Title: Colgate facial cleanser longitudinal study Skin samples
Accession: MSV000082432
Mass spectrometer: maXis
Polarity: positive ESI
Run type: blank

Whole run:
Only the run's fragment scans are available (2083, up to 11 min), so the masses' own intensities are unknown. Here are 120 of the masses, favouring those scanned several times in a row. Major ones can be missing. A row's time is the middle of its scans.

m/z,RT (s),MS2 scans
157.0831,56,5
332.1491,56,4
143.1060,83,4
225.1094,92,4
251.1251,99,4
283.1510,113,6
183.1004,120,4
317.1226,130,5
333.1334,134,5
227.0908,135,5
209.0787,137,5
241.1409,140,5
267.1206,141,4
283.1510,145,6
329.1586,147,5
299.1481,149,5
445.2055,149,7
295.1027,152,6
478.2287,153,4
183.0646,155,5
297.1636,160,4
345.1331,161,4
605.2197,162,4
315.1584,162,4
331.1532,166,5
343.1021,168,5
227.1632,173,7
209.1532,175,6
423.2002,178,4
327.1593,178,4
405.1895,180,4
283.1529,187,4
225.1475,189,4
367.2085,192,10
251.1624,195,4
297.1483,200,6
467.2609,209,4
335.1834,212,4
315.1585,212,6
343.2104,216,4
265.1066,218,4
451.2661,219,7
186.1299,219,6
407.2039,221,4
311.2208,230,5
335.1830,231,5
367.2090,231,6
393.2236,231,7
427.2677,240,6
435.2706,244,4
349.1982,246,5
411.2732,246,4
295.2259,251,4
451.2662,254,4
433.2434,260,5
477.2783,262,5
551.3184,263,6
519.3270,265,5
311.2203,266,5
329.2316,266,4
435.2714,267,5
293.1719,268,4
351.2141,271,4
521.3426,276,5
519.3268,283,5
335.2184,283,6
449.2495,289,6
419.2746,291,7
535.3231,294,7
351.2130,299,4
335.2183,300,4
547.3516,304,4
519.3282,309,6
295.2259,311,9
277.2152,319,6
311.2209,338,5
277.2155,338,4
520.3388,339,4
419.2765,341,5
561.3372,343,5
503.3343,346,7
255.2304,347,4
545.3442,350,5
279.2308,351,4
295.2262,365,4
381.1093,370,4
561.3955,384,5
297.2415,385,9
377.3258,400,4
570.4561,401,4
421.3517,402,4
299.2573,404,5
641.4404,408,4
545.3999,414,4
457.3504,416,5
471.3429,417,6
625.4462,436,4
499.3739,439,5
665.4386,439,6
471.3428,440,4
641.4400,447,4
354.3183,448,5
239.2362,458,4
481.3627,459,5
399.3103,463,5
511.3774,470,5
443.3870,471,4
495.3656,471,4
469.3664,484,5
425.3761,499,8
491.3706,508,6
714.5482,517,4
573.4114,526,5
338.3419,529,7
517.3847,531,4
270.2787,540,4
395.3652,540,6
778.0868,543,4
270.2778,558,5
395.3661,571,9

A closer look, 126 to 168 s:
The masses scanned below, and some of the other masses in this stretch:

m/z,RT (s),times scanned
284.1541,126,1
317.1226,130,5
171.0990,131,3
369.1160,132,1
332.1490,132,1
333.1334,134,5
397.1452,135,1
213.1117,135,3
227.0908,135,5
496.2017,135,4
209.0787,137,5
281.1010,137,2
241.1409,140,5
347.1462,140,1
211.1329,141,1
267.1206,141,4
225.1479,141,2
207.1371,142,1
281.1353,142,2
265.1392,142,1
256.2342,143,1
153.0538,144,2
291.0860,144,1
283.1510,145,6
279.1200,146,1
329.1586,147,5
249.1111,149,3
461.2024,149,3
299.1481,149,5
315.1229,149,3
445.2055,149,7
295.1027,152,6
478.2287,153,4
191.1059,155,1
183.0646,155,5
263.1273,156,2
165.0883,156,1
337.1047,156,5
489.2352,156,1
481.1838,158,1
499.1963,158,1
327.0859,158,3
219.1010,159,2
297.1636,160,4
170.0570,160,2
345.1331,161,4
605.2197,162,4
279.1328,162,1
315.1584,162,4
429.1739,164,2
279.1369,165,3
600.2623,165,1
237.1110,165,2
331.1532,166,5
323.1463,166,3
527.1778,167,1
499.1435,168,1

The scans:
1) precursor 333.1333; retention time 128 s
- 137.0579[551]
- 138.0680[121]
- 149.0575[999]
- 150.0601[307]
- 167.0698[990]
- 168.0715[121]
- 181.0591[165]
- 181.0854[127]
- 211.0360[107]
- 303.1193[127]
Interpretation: Best ion formula, uncertain: C18H21O6+. Much of the strong signal is not assigned to this ion.

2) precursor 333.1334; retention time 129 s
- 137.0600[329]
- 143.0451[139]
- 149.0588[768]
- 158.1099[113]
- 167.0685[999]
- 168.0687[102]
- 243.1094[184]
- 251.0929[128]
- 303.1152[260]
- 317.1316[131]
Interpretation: Best ion formula, uncertain: C18H21O6+. Much of the strong signal is not assigned to this ion.

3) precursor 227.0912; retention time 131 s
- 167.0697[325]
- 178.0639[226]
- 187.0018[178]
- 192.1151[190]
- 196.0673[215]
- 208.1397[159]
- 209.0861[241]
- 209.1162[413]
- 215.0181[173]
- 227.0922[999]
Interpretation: Ion formula C11H15O5+; adduct and structure open. A better scan would help confirm this. Much of the strong signal is not assigned to this ion.

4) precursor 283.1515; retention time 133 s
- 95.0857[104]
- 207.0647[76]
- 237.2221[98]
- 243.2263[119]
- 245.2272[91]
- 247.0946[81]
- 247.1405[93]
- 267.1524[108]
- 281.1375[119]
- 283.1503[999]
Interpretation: By mass alone: 95.0857 C7H11+.

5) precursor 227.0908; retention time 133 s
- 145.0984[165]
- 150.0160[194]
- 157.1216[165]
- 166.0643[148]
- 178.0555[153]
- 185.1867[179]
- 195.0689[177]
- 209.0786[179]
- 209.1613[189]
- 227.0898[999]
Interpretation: Ion formula C11H15O5+; adduct and structure open. A better scan would help confirm this. Much of the strong signal is not assigned to this ion.

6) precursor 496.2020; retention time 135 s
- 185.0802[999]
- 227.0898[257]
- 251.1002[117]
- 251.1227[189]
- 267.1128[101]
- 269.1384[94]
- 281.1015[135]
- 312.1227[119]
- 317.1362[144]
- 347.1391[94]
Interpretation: Best ion formula, uncertain: C20H34NO13+.
Peak formulas, by exact mass: 185.0802 = C9H13O4+; 227.0898 = C11H15O5+; 269.1384 = C14H21O5+; 317.1362 = C18H21O5+

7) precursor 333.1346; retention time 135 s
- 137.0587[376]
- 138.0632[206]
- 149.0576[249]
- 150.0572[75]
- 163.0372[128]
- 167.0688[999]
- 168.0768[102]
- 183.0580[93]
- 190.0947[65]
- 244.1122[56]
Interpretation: Ion formula C18H21O6+; adduct and structure open. A better scan would help confirm this.
Peak formulas, by exact mass: 137.0587 = C8H9O2+ (C10H12O4 lost); 167.0688 = C9H11O3+ (C9H10O3 lost)

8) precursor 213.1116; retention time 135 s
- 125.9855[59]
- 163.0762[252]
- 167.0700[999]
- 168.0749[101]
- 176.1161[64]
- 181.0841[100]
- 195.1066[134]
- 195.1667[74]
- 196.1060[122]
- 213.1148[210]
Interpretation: Tentatively 4-(3-hydroxypropyl)-2,6-dimethoxyphenol, COc1cc(CCCO)cc(OC)c1O (C11H16O4, [M+H]+).
Structure candidates for C11H16O4 [M+H]+, most likely first: 4-(3-hydroxypropyl)-2,6-dimethoxyphenol, COc1cc(CCCO)cc(OC)c1O 55%; other 45%
Peak formulas, by exact mass: 163.0762 = C10H11O2+; 167.0700 = C9H11O3+ (C2H6O lost)

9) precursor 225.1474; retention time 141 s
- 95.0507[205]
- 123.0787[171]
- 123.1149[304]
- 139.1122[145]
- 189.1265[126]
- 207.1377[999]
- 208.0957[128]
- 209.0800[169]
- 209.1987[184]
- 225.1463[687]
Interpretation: Best ion formula, uncertain: C13H21O3+.

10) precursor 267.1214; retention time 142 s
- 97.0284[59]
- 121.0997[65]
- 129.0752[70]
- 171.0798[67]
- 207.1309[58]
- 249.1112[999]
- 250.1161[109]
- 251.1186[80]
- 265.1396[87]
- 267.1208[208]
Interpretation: Best ion formula, uncertain: C14H19O5+.
Peak formulas, by exact mass: 97.0284 = C5H5O2+ (C9H14O3 lost); 121.0997 = C9H13+ (C5H6O5 lost); 171.0798 = C12H11O+; 249.1112 = C14H17O4+ (H2O lost); 267.1208 = C14H19O5+ precursor

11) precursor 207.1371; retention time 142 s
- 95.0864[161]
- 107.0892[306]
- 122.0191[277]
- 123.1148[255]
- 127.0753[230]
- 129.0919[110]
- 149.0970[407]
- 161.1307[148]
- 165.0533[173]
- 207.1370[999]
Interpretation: Best ion formula, uncertain: C13H19O2+.

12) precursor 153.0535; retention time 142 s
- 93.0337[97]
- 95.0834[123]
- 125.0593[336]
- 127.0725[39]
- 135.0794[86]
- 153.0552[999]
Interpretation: Ion C8H9O3+, likely [M+H]+ of C8H8O3; structure open.
Peak formulas, by exact mass: 93.0337 = C6H5O+ (C2H4O2 lost); 125.0593 = C7H9O2+ (CO lost); 153.0552 = C8H9O3+ precursor

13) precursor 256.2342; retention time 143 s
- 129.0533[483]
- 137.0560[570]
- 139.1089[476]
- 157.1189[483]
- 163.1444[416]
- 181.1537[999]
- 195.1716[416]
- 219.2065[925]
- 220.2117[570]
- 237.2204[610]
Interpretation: Best ion formula, uncertain: C16H31O2+. The selected precursor is its M+1 isotope peak.

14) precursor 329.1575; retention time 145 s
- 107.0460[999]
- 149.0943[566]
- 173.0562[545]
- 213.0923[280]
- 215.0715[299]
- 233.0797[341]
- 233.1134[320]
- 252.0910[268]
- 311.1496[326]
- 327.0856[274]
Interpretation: Ion formula C16H25O7+; adduct and structure open. A better scan would help confirm this. Much of the strong signal is not assigned to this ion.

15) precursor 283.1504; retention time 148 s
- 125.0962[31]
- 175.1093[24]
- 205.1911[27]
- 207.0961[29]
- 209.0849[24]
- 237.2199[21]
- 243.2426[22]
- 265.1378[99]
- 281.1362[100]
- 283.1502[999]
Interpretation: Tentative formulas, best first: C10H23N2O7+ 0.42.

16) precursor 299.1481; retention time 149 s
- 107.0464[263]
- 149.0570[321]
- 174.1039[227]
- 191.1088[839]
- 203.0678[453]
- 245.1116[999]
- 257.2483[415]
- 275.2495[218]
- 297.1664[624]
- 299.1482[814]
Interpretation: Best ion formula, uncertain: C15H23O6+. A better scan would help confirm this. Much of the strong signal is not assigned to this ion.

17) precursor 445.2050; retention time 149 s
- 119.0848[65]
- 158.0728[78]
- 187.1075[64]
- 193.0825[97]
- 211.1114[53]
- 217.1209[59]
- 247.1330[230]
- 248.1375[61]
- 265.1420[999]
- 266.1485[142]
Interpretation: Tentatively dihydrophaseic acid 4-O-glucoside, CC(C=CC1(O)C2(C)COC1(C)CC(OC1OC(CO)C(O)C(O)C1O)C2)=CC(=O)O or a related isomer (C21H32O10, [M+H]+). Class: Prenol lipids.
Peak formulas, by exact mass: 119.0848 = C9H11+; 211.1114 = C15H15O+; 217.1209 = C14H17O2+; 247.1330 = C15H19O3+ (C6H14O7 lost); 265.1420 = C15H21O4+ (C6H12O6 lost)

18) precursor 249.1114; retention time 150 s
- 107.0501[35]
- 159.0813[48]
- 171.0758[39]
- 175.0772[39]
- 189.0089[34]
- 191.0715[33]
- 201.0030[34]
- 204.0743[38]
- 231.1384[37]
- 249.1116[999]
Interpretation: Best ion formula, uncertain: C14H17O4+.

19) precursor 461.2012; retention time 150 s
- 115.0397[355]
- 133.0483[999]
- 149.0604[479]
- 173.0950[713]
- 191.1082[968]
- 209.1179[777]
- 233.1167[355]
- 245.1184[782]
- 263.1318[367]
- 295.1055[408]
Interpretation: Tentatively CC(CCc1ccc(O)cc1)OC1OC(COC2OCC(O)(CO)C2O)C(O)C(O)C1O or a related isomer (C21H32O11, [M+H]+).
Structure candidates for C21H32O11 [M+H]+, most likely first: CC(CCc1ccc(O)cc1)OC1OC(COC2OCC(O)(CO)C2O)C(O)C(O)C1O 7%; CC(CCc1ccc(O)cc1)OC1OC(COC2OC(CO)C(O)C2O)C(O)C(O)C1O 5%; CC(CCc1ccc(O)cc1)OC1OC(COC2OCC(O)C(O)C2O)C(O)C(O)C1O 4%; other 84%
Peak formulas, by exact mass: 115.0397 = C5H7O3+; 133.0483 = C5H9O4+; 149.0604 = C9H9O2+; 173.0950 = C12H13O+; 209.1179 = C12H17O3+; 233.1167 = C14H17O3+; 245.1184 = C15H17O3+

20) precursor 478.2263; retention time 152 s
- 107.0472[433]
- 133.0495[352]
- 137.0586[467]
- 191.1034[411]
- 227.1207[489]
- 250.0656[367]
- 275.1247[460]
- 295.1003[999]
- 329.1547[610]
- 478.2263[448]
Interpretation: Best ion formula, uncertain: C21H36NO11+.
Peak formulas, by exact mass: 133.0495 = C5H9O4+; 137.0586 = C8H9O2+; 295.1003 = C11H19O9+ (C10H17NO2 lost); 478.2263 = C21H36NO11+ precursor

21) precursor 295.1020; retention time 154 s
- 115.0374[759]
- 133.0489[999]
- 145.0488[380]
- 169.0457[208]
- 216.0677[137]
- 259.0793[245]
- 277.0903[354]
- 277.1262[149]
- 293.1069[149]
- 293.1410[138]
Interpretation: Ion formula C11H19O9+; adduct and structure open. May be an in-source fragment.

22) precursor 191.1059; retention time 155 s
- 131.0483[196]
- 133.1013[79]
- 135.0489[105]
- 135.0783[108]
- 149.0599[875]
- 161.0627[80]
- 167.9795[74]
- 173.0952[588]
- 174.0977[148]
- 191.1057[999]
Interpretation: Ion formula C12H15O2+; adduct and structure open. A better scan would help confirm this.
Peak formulas, by exact mass: 131.0483 = C9H7O+ (C3H8O lost); 133.1013 = C10H13+ (C2H2O2 lost); 149.0599 = C9H9O2+ (C3H6 lost); 173.0952 = C12H13O+ (H2O lost); 191.1057 = C12H15O2+ precursor

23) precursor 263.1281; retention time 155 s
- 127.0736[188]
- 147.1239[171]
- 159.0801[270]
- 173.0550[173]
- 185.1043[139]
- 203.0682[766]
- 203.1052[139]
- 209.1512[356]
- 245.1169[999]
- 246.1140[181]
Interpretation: Ion C15H19O4+, likely [M+H]+ of C15H18O4; structure open. Much of the strong signal is not assigned to this ion.

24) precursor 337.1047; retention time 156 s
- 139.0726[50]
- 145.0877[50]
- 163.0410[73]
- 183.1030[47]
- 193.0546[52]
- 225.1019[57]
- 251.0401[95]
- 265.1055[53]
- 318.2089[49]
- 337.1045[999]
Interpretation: Best ion formula, uncertain: C18H18NaO5+. This ion alone may not settle the call.

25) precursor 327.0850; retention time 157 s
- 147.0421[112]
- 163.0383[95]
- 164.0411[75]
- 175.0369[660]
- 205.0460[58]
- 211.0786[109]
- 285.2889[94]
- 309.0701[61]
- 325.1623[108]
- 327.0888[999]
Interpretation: Best ion formula, uncertain: C18H15O6+. A better scan would help confirm this.

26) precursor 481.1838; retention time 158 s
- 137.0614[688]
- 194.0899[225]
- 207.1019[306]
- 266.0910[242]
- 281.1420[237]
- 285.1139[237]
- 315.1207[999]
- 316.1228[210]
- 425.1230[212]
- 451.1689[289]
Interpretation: Neutral losses: C4H8 to 425.1230.

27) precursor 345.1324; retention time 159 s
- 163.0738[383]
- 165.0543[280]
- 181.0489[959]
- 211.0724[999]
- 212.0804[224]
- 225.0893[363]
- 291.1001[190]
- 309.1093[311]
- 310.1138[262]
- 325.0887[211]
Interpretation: Best ion formula, uncertain: C19H21O6+.

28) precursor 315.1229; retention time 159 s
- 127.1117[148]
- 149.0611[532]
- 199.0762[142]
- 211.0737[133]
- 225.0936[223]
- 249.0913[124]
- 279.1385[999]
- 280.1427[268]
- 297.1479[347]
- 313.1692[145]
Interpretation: Best ion formula, uncertain: C18H19O5+. A better scan would help confirm this. Much of the strong signal is not assigned to this ion.

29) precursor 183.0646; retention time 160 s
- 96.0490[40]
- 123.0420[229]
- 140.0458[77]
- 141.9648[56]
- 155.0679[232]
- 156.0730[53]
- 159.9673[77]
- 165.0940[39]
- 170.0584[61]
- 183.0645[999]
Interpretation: Likely Syringaldehyde, COc1cc(C=O)cc(OC)c1O (C9H10O4, [M+H]+).

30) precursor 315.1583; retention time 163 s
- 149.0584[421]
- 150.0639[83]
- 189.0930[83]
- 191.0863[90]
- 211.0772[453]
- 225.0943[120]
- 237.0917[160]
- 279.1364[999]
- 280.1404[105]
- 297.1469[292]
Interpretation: Ion C19H23O4+, likely [M+H]+ of C19H22O4; structure open.
Peak formulas, by exact mass: 149.0584 = C9H9O2+ (C10H14O2 lost); 237.0917 = C16H13O2+; 279.1364 = C19H19O2+ (2 H2O lost); 297.1469 = C19H21O3+ (H2O lost)

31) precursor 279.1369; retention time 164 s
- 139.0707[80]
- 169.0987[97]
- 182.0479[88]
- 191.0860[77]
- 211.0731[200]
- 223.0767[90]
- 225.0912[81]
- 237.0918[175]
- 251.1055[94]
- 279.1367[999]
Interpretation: Best ion formula, uncertain: C19H19O2+. May be an in-source fragment.

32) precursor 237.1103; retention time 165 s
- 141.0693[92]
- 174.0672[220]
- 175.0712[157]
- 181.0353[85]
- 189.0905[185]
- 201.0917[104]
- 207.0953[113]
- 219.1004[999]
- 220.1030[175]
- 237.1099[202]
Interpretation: Ion C13H17O4+, likely [M+H]+ of C13H16O4; structure open. A better scan would help confirm this.
Structure candidates for C13H16O4 [M+H]+, most likely first: COc1cc2c(c(O)c1CO)C(=O)CCC2C 9%; COc1cc2c(cc1O)C(=O)C(CO)C(C)C2 (in silico) 4%; other 87%
Peak formulas, by exact mass: 141.0693 = C11H9+; 189.0905 = C12H13O2+ (CH4O2 lost); 201.0917 = C13H13O2+ (2 H2O lost); 219.1004 = C13H15O3+ (H2O lost); 237.1099 = C13H17O4+ precursor

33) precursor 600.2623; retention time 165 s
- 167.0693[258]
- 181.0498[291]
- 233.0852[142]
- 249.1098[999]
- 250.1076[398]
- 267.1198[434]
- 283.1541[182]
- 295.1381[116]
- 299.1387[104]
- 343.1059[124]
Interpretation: Best ion formula, uncertain: C28H42NO13+.
Peak formulas, by exact mass: 167.0693 = C9H11O3+; 181.0498 = C9H9O4+; 249.1098 = C14H17O4+; 250.1076 = C13H16NO4+; 283.1541 = C15H23O5+; 295.1381 = C12H23O8+

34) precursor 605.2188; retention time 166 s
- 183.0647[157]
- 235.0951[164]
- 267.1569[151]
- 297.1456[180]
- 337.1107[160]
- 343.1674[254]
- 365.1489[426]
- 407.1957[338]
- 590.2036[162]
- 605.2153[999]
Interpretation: Best ion formula, uncertain: C28H38NaO13+. A better scan would help confirm this.
Peak formulas, by exact mass: 183.0647 = C9H11O4+; 343.1674 = C22H24NaO2+; 605.2153 = C28H38NaO13+ precursor

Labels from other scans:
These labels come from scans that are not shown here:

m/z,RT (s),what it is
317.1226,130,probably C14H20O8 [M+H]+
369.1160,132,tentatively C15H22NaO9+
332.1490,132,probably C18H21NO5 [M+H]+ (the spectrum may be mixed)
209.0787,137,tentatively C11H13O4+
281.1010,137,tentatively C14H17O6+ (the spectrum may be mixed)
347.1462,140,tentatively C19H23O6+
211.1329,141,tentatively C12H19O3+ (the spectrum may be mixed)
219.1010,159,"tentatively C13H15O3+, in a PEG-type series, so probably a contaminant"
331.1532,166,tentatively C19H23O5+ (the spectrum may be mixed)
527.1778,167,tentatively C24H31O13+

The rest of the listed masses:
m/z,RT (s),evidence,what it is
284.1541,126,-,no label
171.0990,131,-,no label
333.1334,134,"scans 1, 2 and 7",tentatively C18H21O6+ (the spectrum may be mixed)
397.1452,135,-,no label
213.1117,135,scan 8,"tentatively 4-(3-hydroxypropyl)-2,6-dimethoxyphenol, C11H16O4 [M+H]+"
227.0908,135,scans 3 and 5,probably C11H15O5+ (the spectrum may be mixed)
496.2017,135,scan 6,tentatively C20H34NO13+
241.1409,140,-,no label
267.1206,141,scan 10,tentatively C14H19O5+
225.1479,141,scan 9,tentatively C13H21O3+
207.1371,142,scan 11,tentatively C13H19O2+
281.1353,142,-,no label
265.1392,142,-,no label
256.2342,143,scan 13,perhaps an isotope peak of C16H31O2+
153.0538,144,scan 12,probably C8H8O3 [M+H]+
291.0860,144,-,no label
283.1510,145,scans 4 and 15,no label
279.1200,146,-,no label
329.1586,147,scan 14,probably C16H25O7+ (the spectrum may be mixed)
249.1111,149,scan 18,tentatively C14H17O4+
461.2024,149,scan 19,"tentatively CC(CCc1ccc(O)cc1)OC1OC(COC2OCC(O)(CO)C2O)C(O)C(O)C1O or an isomer, C21H32O11 [M+H]+"
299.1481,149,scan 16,tentatively C15H23O6+ (the spectrum may be mixed)
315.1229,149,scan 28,tentatively C18H19O5+ (the spectrum may be mixed)
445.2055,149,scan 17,"tentatively dihydrophaseic acid 4-O-glucoside or an isomer, C21H32O10 [M+H]+"
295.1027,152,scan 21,probably C11H19O9+
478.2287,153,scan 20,tentatively C21H36NO11+
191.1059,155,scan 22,probably C12H15O2+
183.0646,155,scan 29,"likely Syringaldehyde, C9H10O4 [M+H]+"
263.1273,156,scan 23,"probably C15H18O4 [M+H]+ (the spectrum may be mixed), in a PEG-type series, so probably a contaminant"
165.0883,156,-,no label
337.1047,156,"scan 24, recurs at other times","tentatively C18H18NaO5+ (perhaps background, or a peak's tail)"
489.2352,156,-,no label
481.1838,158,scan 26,no label
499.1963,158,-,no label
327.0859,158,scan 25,tentatively C18H15O6+
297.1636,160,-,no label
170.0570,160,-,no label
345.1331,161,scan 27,tentatively C19H21O6+
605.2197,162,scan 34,tentatively C28H38NaO13+
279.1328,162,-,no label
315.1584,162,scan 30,probably C19H22O4 [M+H]+
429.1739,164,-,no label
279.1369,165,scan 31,tentatively C19H19O2+
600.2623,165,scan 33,tentatively C28H42NO13+
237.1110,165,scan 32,probably C13H16O4 [M+H]+
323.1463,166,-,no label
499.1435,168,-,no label